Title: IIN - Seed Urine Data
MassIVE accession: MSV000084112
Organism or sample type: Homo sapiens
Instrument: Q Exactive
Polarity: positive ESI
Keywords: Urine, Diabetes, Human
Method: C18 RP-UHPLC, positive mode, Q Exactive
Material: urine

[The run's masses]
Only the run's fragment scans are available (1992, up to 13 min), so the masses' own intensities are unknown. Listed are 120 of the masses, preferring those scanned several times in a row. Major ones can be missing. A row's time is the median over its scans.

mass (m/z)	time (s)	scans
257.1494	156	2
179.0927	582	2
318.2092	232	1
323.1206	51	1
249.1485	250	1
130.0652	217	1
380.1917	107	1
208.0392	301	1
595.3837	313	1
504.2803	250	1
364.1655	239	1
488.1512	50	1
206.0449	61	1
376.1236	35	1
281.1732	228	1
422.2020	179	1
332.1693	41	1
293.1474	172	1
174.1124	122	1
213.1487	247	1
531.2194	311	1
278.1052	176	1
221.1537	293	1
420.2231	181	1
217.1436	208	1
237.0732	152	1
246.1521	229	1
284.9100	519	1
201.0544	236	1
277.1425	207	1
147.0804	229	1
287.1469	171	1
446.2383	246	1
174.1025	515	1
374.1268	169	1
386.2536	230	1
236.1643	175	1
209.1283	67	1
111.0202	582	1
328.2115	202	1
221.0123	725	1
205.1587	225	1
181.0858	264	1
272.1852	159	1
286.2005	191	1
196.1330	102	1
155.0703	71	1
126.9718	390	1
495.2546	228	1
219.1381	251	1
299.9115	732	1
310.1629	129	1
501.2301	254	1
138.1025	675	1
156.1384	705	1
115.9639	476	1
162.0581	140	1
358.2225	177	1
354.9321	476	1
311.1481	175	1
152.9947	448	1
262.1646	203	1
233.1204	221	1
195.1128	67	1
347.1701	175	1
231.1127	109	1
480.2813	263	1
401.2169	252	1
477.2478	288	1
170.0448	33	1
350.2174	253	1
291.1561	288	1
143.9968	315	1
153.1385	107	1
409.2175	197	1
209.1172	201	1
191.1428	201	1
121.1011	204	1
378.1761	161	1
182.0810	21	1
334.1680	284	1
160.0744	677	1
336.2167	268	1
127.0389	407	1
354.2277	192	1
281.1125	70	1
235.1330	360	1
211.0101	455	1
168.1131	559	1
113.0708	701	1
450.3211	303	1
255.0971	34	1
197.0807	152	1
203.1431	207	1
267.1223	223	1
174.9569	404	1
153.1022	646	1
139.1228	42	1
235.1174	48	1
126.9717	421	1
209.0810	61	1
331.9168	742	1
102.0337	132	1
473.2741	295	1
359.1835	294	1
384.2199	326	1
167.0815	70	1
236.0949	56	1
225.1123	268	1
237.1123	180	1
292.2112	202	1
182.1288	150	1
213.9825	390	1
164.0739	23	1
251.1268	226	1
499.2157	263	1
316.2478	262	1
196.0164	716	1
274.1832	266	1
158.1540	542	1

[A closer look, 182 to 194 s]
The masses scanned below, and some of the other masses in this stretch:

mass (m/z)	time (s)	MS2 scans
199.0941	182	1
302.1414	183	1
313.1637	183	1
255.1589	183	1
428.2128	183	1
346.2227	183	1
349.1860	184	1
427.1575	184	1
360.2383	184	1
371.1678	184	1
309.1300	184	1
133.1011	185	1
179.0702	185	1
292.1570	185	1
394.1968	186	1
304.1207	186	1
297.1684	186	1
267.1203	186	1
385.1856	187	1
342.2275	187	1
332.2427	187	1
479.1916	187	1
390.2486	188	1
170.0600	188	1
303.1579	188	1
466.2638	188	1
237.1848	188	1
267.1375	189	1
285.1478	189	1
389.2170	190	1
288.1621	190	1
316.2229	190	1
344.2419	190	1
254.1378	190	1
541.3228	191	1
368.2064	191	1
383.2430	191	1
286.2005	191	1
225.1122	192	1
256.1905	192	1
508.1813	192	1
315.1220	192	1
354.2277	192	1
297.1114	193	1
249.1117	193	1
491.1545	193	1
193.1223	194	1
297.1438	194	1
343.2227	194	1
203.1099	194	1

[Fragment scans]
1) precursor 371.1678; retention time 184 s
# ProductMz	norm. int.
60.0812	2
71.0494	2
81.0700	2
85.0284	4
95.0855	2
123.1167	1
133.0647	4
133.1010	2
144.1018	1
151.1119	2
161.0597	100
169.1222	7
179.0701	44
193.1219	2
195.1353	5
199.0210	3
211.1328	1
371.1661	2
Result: Likely formula C16H28O8 ([M+Na]+, ion C16H28NaO8+). This ion alone may not settle the call. Confidence 0.80.
Assigned peaks: 371.1661 C16H28NaO8+ precursor; 195.1353 C10H20NaO2+; 179.0701 C10H11O3+; 169.1222 C10H17O2+; 161.0597 C10H9O2+

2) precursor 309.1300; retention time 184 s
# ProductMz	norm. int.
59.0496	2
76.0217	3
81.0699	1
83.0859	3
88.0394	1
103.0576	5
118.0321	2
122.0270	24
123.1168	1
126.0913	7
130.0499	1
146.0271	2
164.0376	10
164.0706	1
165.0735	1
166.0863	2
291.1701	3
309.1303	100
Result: Best ion formula, uncertain: C14H22NaO6+. This ion alone may not settle the call.

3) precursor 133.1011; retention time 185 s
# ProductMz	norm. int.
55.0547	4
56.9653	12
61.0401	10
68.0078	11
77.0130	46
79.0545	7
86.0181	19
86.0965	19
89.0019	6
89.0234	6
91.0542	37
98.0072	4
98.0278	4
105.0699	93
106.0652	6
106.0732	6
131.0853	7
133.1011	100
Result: Precursor loses C2H4 to 105.0699, C3H6 to 91.0542. Fragments with one fitting formula: 131.0853 C10H11+, 105.0699 C8H9+, 91.0542 C7H7+, 79.0545 C6H7+.

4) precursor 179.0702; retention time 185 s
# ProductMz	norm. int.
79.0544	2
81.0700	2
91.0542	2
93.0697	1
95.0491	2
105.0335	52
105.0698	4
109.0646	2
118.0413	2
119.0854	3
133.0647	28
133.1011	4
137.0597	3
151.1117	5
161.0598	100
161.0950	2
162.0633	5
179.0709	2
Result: The ion is C10H11O3+. Confidence 1.00.
Assigned peaks: 179.0709 C10H11O3+ precursor; 161.0598 C10H9O2+; 133.0647 C9H9O+; 105.0335 C7H5O+

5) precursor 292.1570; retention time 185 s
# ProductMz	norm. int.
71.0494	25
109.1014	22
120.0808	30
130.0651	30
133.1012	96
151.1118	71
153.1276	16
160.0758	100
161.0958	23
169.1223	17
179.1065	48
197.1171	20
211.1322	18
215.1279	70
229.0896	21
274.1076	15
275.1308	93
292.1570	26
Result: Best ion formula, uncertain: C13H26NO4S+. Confidence 0.81.
Assigned peaks: 292.1570 C13H26NO4S+ precursor; 275.1308 C13H23O4S+; 229.0896 C11H17O3S+; 215.1279 C11H19O4+; 211.1322 C12H19O3+; 197.1171 C11H17O3+; 179.1065 C11H15O2+; 169.1223 C10H17O2+; 161.0958 C11H13O+; 160.0758 C10H10NO+; 153.1276 C10H17O+; 151.1118 C10H15O+; 133.1012 C10H13+; 109.1014 C8H13+; 71.0494 C4H7O+

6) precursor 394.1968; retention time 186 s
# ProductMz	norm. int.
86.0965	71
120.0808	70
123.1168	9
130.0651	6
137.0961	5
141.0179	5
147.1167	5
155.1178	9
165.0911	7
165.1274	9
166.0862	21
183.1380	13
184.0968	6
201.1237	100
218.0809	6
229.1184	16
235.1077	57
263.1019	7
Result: Tentatively Leu-Phe-Asp, CC(C)CC(N)C(=O)NC(Cc1ccccc1)C(=O)NC(CC(=O)O)C(=O)O or a related isomer (C19H27N3O6, [M+H]+). Confidence 0.52.
Assigned peaks: 263.1019 C13H15N2O4+; 235.1077 C12H15N2O3+; 229.1184 C10H17N2O4+; 218.0809 C12H12NO3+; 201.1237 C9H17N2O3+; 184.0968 C9H14NO3+; 183.1380 C11H19O2+; 166.0862 C9H12NO2+; 165.1274 C11H17O+; 165.0911 C10H13O2+; 155.1178 C8H15N2O+; 147.1167 C11H15+; 141.0179 C6H5O4+; 137.0961 C9H13O+; 130.0651 C9H8N+; 123.1168 C9H15+; 120.0808 C8H10N+; 86.0965 C5H12N+

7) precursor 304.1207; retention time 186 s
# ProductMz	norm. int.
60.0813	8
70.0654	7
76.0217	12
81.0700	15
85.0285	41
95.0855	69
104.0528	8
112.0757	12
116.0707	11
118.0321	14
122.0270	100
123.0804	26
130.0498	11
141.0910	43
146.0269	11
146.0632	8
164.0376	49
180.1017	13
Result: Likely formula C13H21NO5S ([M+H]+, ion C13H22NO5S+). Confidence 0.82. Class: Carboxylic acids and derivatives.
Assigned peaks: 180.1017 C10H14NO2+; 164.0376 C5H10NO3S+; 146.0632 C6H12NOS+; 146.0269 C5H8NO2S+; 141.0910 C8H13O2+; 130.0498 C5H8NO3+; 123.0804 C8H11O+; 122.0270 C3H8NO2S+; 118.0321 C4H8NOS+; 116.0707 C5H10NO2+; 112.0757 C6H10NO+; 104.0528 C4H10NS+; 95.0855 C7H11+; 85.0285 C4H5O2+; 81.0700 C6H9+; 76.0217 C2H6NS+; 70.0654 C4H8N+; 60.0813 C3H10N+

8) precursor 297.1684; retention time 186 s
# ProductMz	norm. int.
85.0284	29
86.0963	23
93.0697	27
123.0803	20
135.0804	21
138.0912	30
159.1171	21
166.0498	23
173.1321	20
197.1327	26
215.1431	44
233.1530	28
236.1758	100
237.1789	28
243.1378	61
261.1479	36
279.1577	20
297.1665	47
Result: Precursor loses H2O to 279.1577, 2 H2O to 261.1479, 3 H2O to 243.1378, CH2O2 + H2O to 233.1530. Fragments with one fitting formula: 173.1321 C13H17+, 159.1171 C12H15+, 138.0912 C8H12NO+, 135.0804 C9H11O+, 123.0803 C8H11O+, 93.0697 C7H9+, 86.0963 C5H12N+, 85.0284 C4H5O2+.

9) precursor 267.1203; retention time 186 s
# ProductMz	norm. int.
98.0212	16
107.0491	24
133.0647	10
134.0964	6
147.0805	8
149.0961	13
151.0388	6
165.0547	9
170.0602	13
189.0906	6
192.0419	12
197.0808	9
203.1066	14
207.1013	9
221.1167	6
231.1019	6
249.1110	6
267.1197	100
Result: Likely formula C12H20O5 ([M+Na]+, ion C12H20NaO5+). This ion alone may not settle the call. Confidence 0.91.
Assigned peaks: 267.1197 C12H20NaO5+ precursor; 207.1013 C12H15O3+; 197.0808 C10H13O4+; 189.0906 C12H13O2+; 165.0547 C9H9O3+; 149.0961 C10H13O+; 147.0805 C10H11O+; 133.0647 C9H9O+; 107.0491 C7H7O+

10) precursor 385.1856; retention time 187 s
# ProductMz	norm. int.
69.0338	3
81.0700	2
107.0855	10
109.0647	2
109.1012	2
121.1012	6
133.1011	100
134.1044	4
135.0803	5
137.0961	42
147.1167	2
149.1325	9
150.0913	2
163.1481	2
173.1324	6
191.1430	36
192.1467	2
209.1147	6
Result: Likely formula C19H28O8 ([M+H]+, ion C19H29O8+). Confidence 0.92. Class: Fatty Acyls.
Ranked candidates for C19H28O8 [M+H]+: CC1=CC(=O)CC(C)(C)C1C=CC(C)OC1OC(C(=O)O)C(O)C(O)C1O (in silico), p=0.13; something else, p=0.87
Assigned peaks: 191.1430 C13H19O+; 173.1324 C13H17+; 149.1325 C11H17+; 137.0961 C9H13O+; 135.0803 C9H11O+; 133.1011 C10H13+; 121.1012 C9H13+; 107.0855 C8H11+

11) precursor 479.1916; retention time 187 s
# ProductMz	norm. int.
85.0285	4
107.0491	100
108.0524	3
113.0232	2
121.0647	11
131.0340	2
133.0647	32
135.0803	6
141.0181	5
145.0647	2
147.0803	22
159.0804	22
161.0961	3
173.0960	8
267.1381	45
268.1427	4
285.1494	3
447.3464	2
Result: Likely formula C24H30O10 ([M+H]+, ion C24H31O10+). Confidence 0.96. Class: Lignan glycosides.
Ranked candidates for C24H30O10 [M+H]+: Enterodiol glucuronide, O=C(O)C1OC(Oc2cccc(CC(CO)C(CO)Cc3cccc(O)c3)c2)C(O)C(O)C1O, p=0.11; something else, p=0.89
Assigned peaks: 267.1381 C18H19O2+; 173.0960 C12H13O+; 159.0804 C11H11O+; 147.0803 C10H11O+; 141.0181 C6H5O4+; 135.0803 C9H11O+; 133.0647 C9H9O+; 121.0647 C8H9O+; 107.0491 C7H7O+; 85.0285 C4H5O2+

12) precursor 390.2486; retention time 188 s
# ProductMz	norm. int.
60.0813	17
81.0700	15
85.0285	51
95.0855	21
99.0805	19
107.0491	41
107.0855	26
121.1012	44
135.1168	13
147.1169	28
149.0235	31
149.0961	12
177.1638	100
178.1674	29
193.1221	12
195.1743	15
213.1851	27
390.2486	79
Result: Best ion formula, uncertain: C19H36NO7+. Confidence 0.56.
Assigned peaks: 390.2486 C19H36NO7+ precursor; 213.1851 C13H25O2+; 195.1743 C13H23O+; 193.1221 C12H17O2+; 177.1638 C13H21+; 149.0961 C10H13O+; 149.0235 C8H5O3+; 147.1169 C11H15+; 135.1168 C10H15+; 121.1012 C9H13+; 107.0855 C8H11+; 107.0491 C7H7O+; 99.0805 C6H11O+; 95.0855 C7H11+; 85.0285 C4H5O2+; 81.0700 C6H9+

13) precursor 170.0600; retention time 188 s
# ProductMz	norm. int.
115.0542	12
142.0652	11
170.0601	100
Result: The ion is C11H8NO+. Confidence 1.00.
Ranked candidates: 3-amino-2-naphthoic acid, Nc1cc2ccccc2cc1C(=O)O as [M+H-H2O]+, p=0.13; Indoleacrylic acid, O=C(O)C=Cc1c[nH]c2ccccc12 as [M+H-H2O]+, p=0.04; pyrrolo[1,2-a]indol-4-one, O=C1c2ccccc2-n2cccc21 as [M+H]+, p=0.04; 2H-indeno[1,2-c]pyrrol-4-one, O=C1c2ccccc2-c2c[nH]cc21 as [M+H]+, p=0.03; 1H-indeno[1,2-b]pyrrol-4-one, O=C1c2ccccc2-c2[nH]ccc21 as [M+H]+, p=0.03; something else, p=0.73
Assigned peaks: 170.0601 C11H8NO+ precursor; 142.0652 C10H8N+; 115.0542 C9H7+

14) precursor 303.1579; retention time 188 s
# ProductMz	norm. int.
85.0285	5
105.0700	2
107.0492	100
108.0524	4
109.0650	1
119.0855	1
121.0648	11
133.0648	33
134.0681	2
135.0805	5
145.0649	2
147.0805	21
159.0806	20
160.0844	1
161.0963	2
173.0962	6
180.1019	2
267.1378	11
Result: Likely formula C18H22O4 ([M+H]+, ion C18H23O4+). Confidence 0.77.
Assigned peaks: 267.1378 C18H19O2+; 173.0962 C12H13O+; 159.0806 C11H11O+; 147.0805 C10H11O+; 135.0805 C9H11O+; 133.0648 C9H9O+; 121.0648 C8H9O+; 107.0492 C7H7O+; 85.0285 C4H5O2+

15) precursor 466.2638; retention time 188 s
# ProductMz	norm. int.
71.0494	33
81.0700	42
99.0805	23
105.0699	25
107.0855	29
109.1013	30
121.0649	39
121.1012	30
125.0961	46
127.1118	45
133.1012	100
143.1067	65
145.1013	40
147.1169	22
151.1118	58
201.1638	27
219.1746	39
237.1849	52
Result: Likely formula C21H36O10 ([M+NH4]+, ion C21H40NO10+). Confidence 0.88.
Assigned peaks: 237.1849 C15H25O2+; 219.1746 C15H23O+; 201.1638 C15H21+; 151.1118 C10H15O+; 147.1169 C11H15+; 145.1013 C11H13+; 143.1067 C8H15O2+; 133.1012 C10H13+; 127.1118 C8H15O+; 125.0961 C8H13O+; 121.1012 C9H13+; 121.0649 C8H9O+; 109.1013 C8H13+; 107.0855 C8H11+; 105.0699 C8H9+; 99.0805 C6H11O+; 81.0700 C6H9+; 71.0494 C4H7O+

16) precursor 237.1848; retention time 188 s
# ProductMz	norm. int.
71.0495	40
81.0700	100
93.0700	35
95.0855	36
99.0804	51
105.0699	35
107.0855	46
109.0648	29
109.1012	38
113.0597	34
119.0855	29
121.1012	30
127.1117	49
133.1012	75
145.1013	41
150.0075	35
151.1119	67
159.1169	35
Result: The ion is C15H25O2+. Confidence 1.00.
Assigned peaks: 159.1169 C12H15+; 151.1119 C10H15O+; 133.1012 C10H13+; 127.1117 C8H15O+; 121.1012 C9H13+; 119.0855 C9H11+; 113.0597 C6H9O2+; 109.1012 C8H13+; 109.0648 C7H9O+; 107.0855 C8H11+; 105.0699 C8H9+; 99.0804 C6H11O+; 95.0855 C7H11+; 93.0700 C7H9+; 81.0700 C6H9+; 71.0495 C4H7O+

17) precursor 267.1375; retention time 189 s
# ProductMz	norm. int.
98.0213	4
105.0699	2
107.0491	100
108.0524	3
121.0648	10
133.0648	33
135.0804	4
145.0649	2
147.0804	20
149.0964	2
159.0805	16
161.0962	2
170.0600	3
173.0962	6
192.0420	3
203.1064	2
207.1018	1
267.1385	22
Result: Comes out with scan 14, and together they fit one molecule, C18H22O4, as [M+H]+ there and [M+H-2H2O]+ here. That would make the ion C18H19O2+.
Ranked candidates for C18H18O2 [M+H]+: 4b,5,6,10b,11,12-hexahydrochrysene-2,8-diol, Oc1ccc2c(c1)CCC1c3ccc(O)cc3CCC21, p=0.08; Oc1ccc2c(c1)CCC1(C2)Cc2ccc(O)cc2C1, p=0.05; Oc1ccc2c(c1)CC1(CC2)Cc2ccc(O)cc2C1, p=0.04; something else, p=0.83
Assigned peaks: 267.1385 C18H19O2+ precursor; 173.0962 C12H13O+; 159.0805 C11H11O+; 147.0804 C10H11O+; 133.0648 C9H9O+; 121.0648 C8H9O+; 107.0491 C7H7O+

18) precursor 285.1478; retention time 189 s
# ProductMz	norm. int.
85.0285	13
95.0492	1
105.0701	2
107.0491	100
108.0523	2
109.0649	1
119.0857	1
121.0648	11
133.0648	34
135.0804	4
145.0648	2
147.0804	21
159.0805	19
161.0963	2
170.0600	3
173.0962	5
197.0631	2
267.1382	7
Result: Appears at about the same time as scan 14, and the two masses fit one molecule, C18H22O4, as [M+H]+ there and [M+H-H2O]+ here. [M+H-H2O]+ of Enterodiol (C18H22O4); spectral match. OCC(Cc1cccc(O)c1)C(CO)Cc1cccc(O)c1 Stereochemistry is not determined. (Lignans, neolignans and related compounds > Dibenzylbutane lignans).
Assigned peaks: 267.1382 C18H19O2+; 173.0962 C12H13O+; 161.0963 C11H13O+; 159.0805 C11H11O+; 147.0804 C10H11O+; 145.0648 C10H9O+; 135.0804 C9H11O+; 133.0648 C9H9O+; 121.0648 C8H9O+; 119.0857 C9H11+; 109.0649 C7H9O+ (*Cc1cccc(O)c1); 107.0491 C7H7O+ (*Cc1cccc(O)c1); 105.0701 C8H9+

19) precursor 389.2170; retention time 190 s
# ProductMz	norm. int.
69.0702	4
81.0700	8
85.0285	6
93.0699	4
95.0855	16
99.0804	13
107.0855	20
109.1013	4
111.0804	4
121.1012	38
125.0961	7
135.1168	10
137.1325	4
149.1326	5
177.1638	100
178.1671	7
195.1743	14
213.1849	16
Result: Likely formula C19H32O8 ([M+H]+, ion C19H33O8+). Confidence 0.86.
Assigned peaks: 213.1849 C13H25O2+; 195.1743 C13H23O+; 177.1638 C13H21+; 149.1326 C11H17+; 137.1325 C10H17+; 135.1168 C10H15+; 125.0961 C8H13O+; 121.1012 C9H13+; 111.0804 C7H11O+; 109.1013 C8H13+; 107.0855 C8H11+; 99.0804 C6H11O+; 95.0855 C7H11+; 93.0699 C7H9+; 85.0285 C4H5O2+; 81.0700 C6H9+; 69.0702 C5H9+

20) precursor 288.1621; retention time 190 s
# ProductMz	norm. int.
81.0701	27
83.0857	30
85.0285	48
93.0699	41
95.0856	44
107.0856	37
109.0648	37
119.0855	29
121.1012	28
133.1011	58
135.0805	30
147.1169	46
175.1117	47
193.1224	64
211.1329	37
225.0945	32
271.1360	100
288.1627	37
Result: Precursor ion composition C14H26NO3S+; no structure assigned.
Assigned peaks: 288.1627 C14H26NO3S+ precursor; 271.1360 C14H23O3S+; 225.0945 C12H17O2S+; 211.1329 C12H19O3+; 193.1224 C12H17O2+; 175.1117 C12H15O+; 147.1169 C11H15+; 135.0805 C9H11O+; 133.1011 C10H13+; 121.1012 C9H13+; 119.0855 C9H11+; 109.0648 C7H9O+; 107.0856 C8H11+; 95.0856 C7H11+; 93.0699 C7H9+; 85.0285 C4H5O2+; 83.0857 C6H11+; 81.0701 C6H9+

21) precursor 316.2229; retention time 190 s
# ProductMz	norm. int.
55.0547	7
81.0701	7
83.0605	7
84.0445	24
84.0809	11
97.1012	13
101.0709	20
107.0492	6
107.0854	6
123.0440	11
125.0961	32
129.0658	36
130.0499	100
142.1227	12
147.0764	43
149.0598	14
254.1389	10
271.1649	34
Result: Likely formula C15H26N2O4 ([M+NH4]+, ion C15H30N3O4+). Confidence 0.75.
Assigned peaks: 271.1649 C13H23N2O4+; 149.0598 C9H9O2+; 147.0764 C5H11N2O3+; 142.1227 C8H16NO+; 130.0499 C5H8NO3+; 129.0658 C5H9N2O2+; 125.0961 C8H13O+; 123.0440 C7H7O2+; 107.0854 C8H11+; 107.0492 C7H7O+; 101.0709 C4H9N2O+; 97.1012 C7H13+; 84.0809 C5H10N+; 84.0445 C4H6NO+; 83.0605 C4H7N2+; 81.0701 C6H9+; 55.0547 C4H7+

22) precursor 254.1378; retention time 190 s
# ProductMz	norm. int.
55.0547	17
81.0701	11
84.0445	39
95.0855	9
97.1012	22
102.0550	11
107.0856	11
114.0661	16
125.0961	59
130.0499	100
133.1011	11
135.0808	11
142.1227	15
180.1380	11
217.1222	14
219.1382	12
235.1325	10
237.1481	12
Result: The ion is C13H20NO4+. Confidence 0.99. Class: Carboxylic acids and derivatives.
Assigned peaks: 180.1380 C11H18NO+; 142.1227 C8H16NO+; 135.0808 C9H11O+; 133.1011 C10H13+; 130.0499 C5H8NO3+; 125.0961 C8H13O+; 107.0856 C8H11+; 102.0550 C4H8NO2+; 97.1012 C7H13+; 95.0855 C7H11+; 84.0445 C4H6NO+; 81.0701 C6H9+; 55.0547 C4H7+

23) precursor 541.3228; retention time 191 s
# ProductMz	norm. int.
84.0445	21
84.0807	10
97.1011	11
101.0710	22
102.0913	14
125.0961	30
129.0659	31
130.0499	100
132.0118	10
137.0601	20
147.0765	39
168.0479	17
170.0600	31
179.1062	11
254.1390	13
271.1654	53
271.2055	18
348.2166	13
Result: Best ion formula, uncertain: C26H45N4O8+. Confidence 0.85. Class: Carboxylic acids and derivatives.
Assigned peaks: 348.2166 C20H30NO4+; 271.2055 C19H27O+; 271.1654 C13H23N2O4+; 254.1390 C13H20NO4+; 179.1062 C11H15O2+; 170.0600 C11H8NO+; 147.0765 C5H11N2O3+; 137.0601 C8H9O2+; 130.0499 C5H8NO3+; 129.0659 C5H9N2O2+; 125.0961 C8H13O+; 102.0913 C5H12NO+; 101.0710 C4H9N2O+; 97.1011 C7H13+; 84.0807 C5H10N+; 84.0445 C4H6NO+

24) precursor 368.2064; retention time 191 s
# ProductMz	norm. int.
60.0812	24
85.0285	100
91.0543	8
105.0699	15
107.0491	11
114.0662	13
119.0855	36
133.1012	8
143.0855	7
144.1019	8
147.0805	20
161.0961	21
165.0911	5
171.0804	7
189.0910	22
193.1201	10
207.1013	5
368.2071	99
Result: A weak lead: CAR 12:4;O2, C19H29NO6, [M+H]+. Confidence 0.51.
Assigned peaks: 368.2071 C19H30NO6+ precursor; 207.1013 C12H15O3+; 189.0910 C12H13O2+; 171.0804 C12H11O+; 165.0911 C10H13O2+; 161.0961 C11H13O+; 147.0805 C10H11O+; 144.1019 C7H14NO2+; 143.0855 C11H11+; 133.1012 C10H13+; 119.0855 C9H11+; 107.0491 C7H7O+; 105.0699 C8H9+; 91.0543 C7H7+; 85.0285 C4H5O2+; 60.0812 C3H10N+

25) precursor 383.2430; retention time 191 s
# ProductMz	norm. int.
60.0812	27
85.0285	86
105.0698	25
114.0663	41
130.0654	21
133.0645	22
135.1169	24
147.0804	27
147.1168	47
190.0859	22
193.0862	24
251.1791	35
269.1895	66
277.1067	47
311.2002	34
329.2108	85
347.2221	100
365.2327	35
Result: Precursor loses H2O to 365.2327, 2 H2O to 347.2221, 3 H2O to 329.2108. Fragments with one fitting formula: 147.1168 C11H15+, 135.1169 C10H15+, 130.0654 C9H8N+, 114.0663 C4H8N3O+, 105.0698 C8H9+, 85.0285 C4H5O2+, 60.0812 C3H10N+.

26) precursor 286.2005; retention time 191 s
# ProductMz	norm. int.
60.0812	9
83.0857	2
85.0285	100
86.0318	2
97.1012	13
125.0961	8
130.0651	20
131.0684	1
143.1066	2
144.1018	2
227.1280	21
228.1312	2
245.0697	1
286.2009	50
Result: The ion is C15H28NO4+. Confidence 1.00. Class: Fatty Acyls.
Assigned peaks: 286.2009 C15H28NO4+ precursor; 227.1280 C12H19O4+; 130.0651 C9H8N+; 125.0961 C8H13O+; 97.1012 C7H13+; 85.0285 C4H5O2+; 60.0812 C3H10N+

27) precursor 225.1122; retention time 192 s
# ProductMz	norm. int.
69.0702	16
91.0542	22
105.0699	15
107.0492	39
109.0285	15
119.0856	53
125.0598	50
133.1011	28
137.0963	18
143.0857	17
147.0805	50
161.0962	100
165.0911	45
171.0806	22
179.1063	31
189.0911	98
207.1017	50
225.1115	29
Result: The ion is C12H17O4+. Confidence 1.00.
Assigned peaks: 225.1115 C12H17O4+ precursor; 207.1017 C12H15O3+; 189.0911 C12H13O2+; 179.1063 C11H15O2+; 171.0806 C12H11O+; 165.0911 C10H13O2+; 161.0962 C11H13O+; 147.0805 C10H11O+; 143.0857 C11H11+; 137.0963 C9H13O+; 133.1011 C10H13+; 125.0598 C7H9O2+; 119.0856 C9H11+; 109.0285 C6H5O2+; 107.0492 C7H7O+; 105.0699 C8H9+; 91.0542 C7H7+; 69.0702 C5H9+

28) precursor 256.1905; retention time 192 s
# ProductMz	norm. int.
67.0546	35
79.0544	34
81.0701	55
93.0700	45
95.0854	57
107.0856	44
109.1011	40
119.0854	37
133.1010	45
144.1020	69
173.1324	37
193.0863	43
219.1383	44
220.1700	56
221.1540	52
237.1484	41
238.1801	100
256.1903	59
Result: The ion is C14H26NO3+. Confidence 0.99.
Assigned peaks: 256.1903 C14H26NO3+ precursor; 238.1801 C14H24NO2+; 221.1540 C14H21O2+; 220.1700 C14H22NO+; 173.1324 C13H17+; 133.1010 C10H13+; 119.0854 C9H11+; 109.1011 C8H13+; 107.0856 C8H11+; 95.0854 C7H11+; 93.0700 C7H9+; 81.0701 C6H9+; 79.0544 C6H7+; 67.0546 C5H7+

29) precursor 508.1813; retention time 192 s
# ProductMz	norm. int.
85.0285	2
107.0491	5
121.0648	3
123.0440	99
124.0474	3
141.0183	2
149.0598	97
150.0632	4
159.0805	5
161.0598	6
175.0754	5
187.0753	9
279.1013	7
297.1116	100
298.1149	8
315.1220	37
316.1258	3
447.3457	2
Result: Likely formula C24H26O11 ([M+NH4]+, ion C24H30NO11+). Confidence 0.97. Class: Lignan glycosides.
Assigned peaks: 315.1220 C18H19O5+; 297.1116 C18H17O4+; 279.1013 C18H15O3+; 187.0753 C12H11O2+; 175.0754 C11H11O2+; 161.0598 C10H9O2+; 159.0805 C11H11O+; 149.0598 C9H9O2+; 123.0440 C7H7O2+; 107.0491 C7H7O+

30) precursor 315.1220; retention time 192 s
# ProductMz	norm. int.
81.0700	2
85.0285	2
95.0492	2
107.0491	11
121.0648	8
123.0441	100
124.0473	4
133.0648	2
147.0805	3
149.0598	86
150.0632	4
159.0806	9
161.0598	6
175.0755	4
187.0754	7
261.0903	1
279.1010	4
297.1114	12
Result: The ion is C18H19O5+. Confidence 1.00. Class: Furanoid lignans.
Assigned peaks: 297.1114 C18H17O4+; 187.0754 C12H11O2+; 161.0598 C10H9O2+; 159.0806 C11H11O+; 149.0598 C9H9O2+; 123.0441 C7H7O2+; 121.0648 C8H9O+; 107.0491 C7H7O+

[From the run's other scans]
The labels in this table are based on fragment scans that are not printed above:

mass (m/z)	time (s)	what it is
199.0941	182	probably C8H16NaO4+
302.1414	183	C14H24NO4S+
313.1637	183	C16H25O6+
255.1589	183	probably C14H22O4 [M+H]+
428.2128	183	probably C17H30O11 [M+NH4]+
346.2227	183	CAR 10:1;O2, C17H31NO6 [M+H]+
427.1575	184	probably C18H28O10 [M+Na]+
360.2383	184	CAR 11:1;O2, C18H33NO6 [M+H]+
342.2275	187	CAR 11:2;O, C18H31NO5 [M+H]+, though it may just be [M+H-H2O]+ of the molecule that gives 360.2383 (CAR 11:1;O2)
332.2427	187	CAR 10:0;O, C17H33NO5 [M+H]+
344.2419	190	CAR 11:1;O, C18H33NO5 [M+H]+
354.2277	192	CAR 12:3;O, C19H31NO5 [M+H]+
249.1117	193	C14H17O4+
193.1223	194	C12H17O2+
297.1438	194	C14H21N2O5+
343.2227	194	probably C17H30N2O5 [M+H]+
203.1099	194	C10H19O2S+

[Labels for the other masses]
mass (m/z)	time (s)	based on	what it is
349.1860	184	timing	probably [M+H]+ of the molecule that gives 371.1678 (C16H28O8)
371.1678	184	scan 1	probably C16H28O8 [M+Na]+
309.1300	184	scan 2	tentatively C14H22NaO6+
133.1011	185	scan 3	unknown
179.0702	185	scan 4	C10H11O3+
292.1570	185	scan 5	tentatively C13H26NO4S+
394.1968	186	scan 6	tentatively Leu-Phe-Asp or an isomer, C19H27N3O6 [M+H]+
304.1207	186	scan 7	probably C13H21NO5S [M+H]+
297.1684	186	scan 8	unknown
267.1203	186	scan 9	probably C12H20O5 [M+Na]+
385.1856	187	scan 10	probably C19H28O8 [M+H]+
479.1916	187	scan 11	probably C24H30O10 [M+H]+
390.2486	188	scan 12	tentatively C19H36NO7+
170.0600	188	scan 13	C11H8NO+
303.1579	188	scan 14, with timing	probably [M+H]+ of the molecule that gives 285.1478 (putatively Enterodiol)
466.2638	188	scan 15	probably C21H36O10 [M+NH4]+
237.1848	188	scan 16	C15H25O2+
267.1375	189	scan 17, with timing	probably [M+H-2H2O]+ of the molecule that gives 285.1478 (putatively Enterodiol)
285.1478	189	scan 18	putatively Enterodiol, C18H22O4 [M+H-H2O]+
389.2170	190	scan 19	probably C19H32O8 [M+H]+
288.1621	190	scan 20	C14H26NO3S+
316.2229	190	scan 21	probably C15H26N2O4 [M+NH4]+
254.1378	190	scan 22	C13H20NO4+
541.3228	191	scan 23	tentatively C26H45N4O8+
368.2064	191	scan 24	tentatively CAR 12:4;O2, C19H29NO6 [M+H]+
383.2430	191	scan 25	unknown
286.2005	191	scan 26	C15H28NO4+
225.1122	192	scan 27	C12H17O4+
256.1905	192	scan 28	C14H26NO3+
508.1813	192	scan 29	probably C24H26O11 [M+NH4]+
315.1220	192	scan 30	C18H19O5+
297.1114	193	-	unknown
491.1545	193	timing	probably [M+H]+ of the molecule that gives 508.1813 (C24H26O11)

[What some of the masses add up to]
- At 184 s, 2 masses probably come from one molecule, C16H28O8: 371.1678 [M+Na]+ and 349.1860 [M+H]+.
- At 189 s, 3 masses probably come from one molecule, putatively Enterodiol (C18H22O4): 285.1478 [M+H-H2O]+, 303.1579 [M+H]+ and 267.1375 [M+H-2H2O]+.
- At 192 s, 2 masses probably come from one molecule, C24H26O11: 508.1813 [M+NH4]+ and 491.1545 [M+H]+.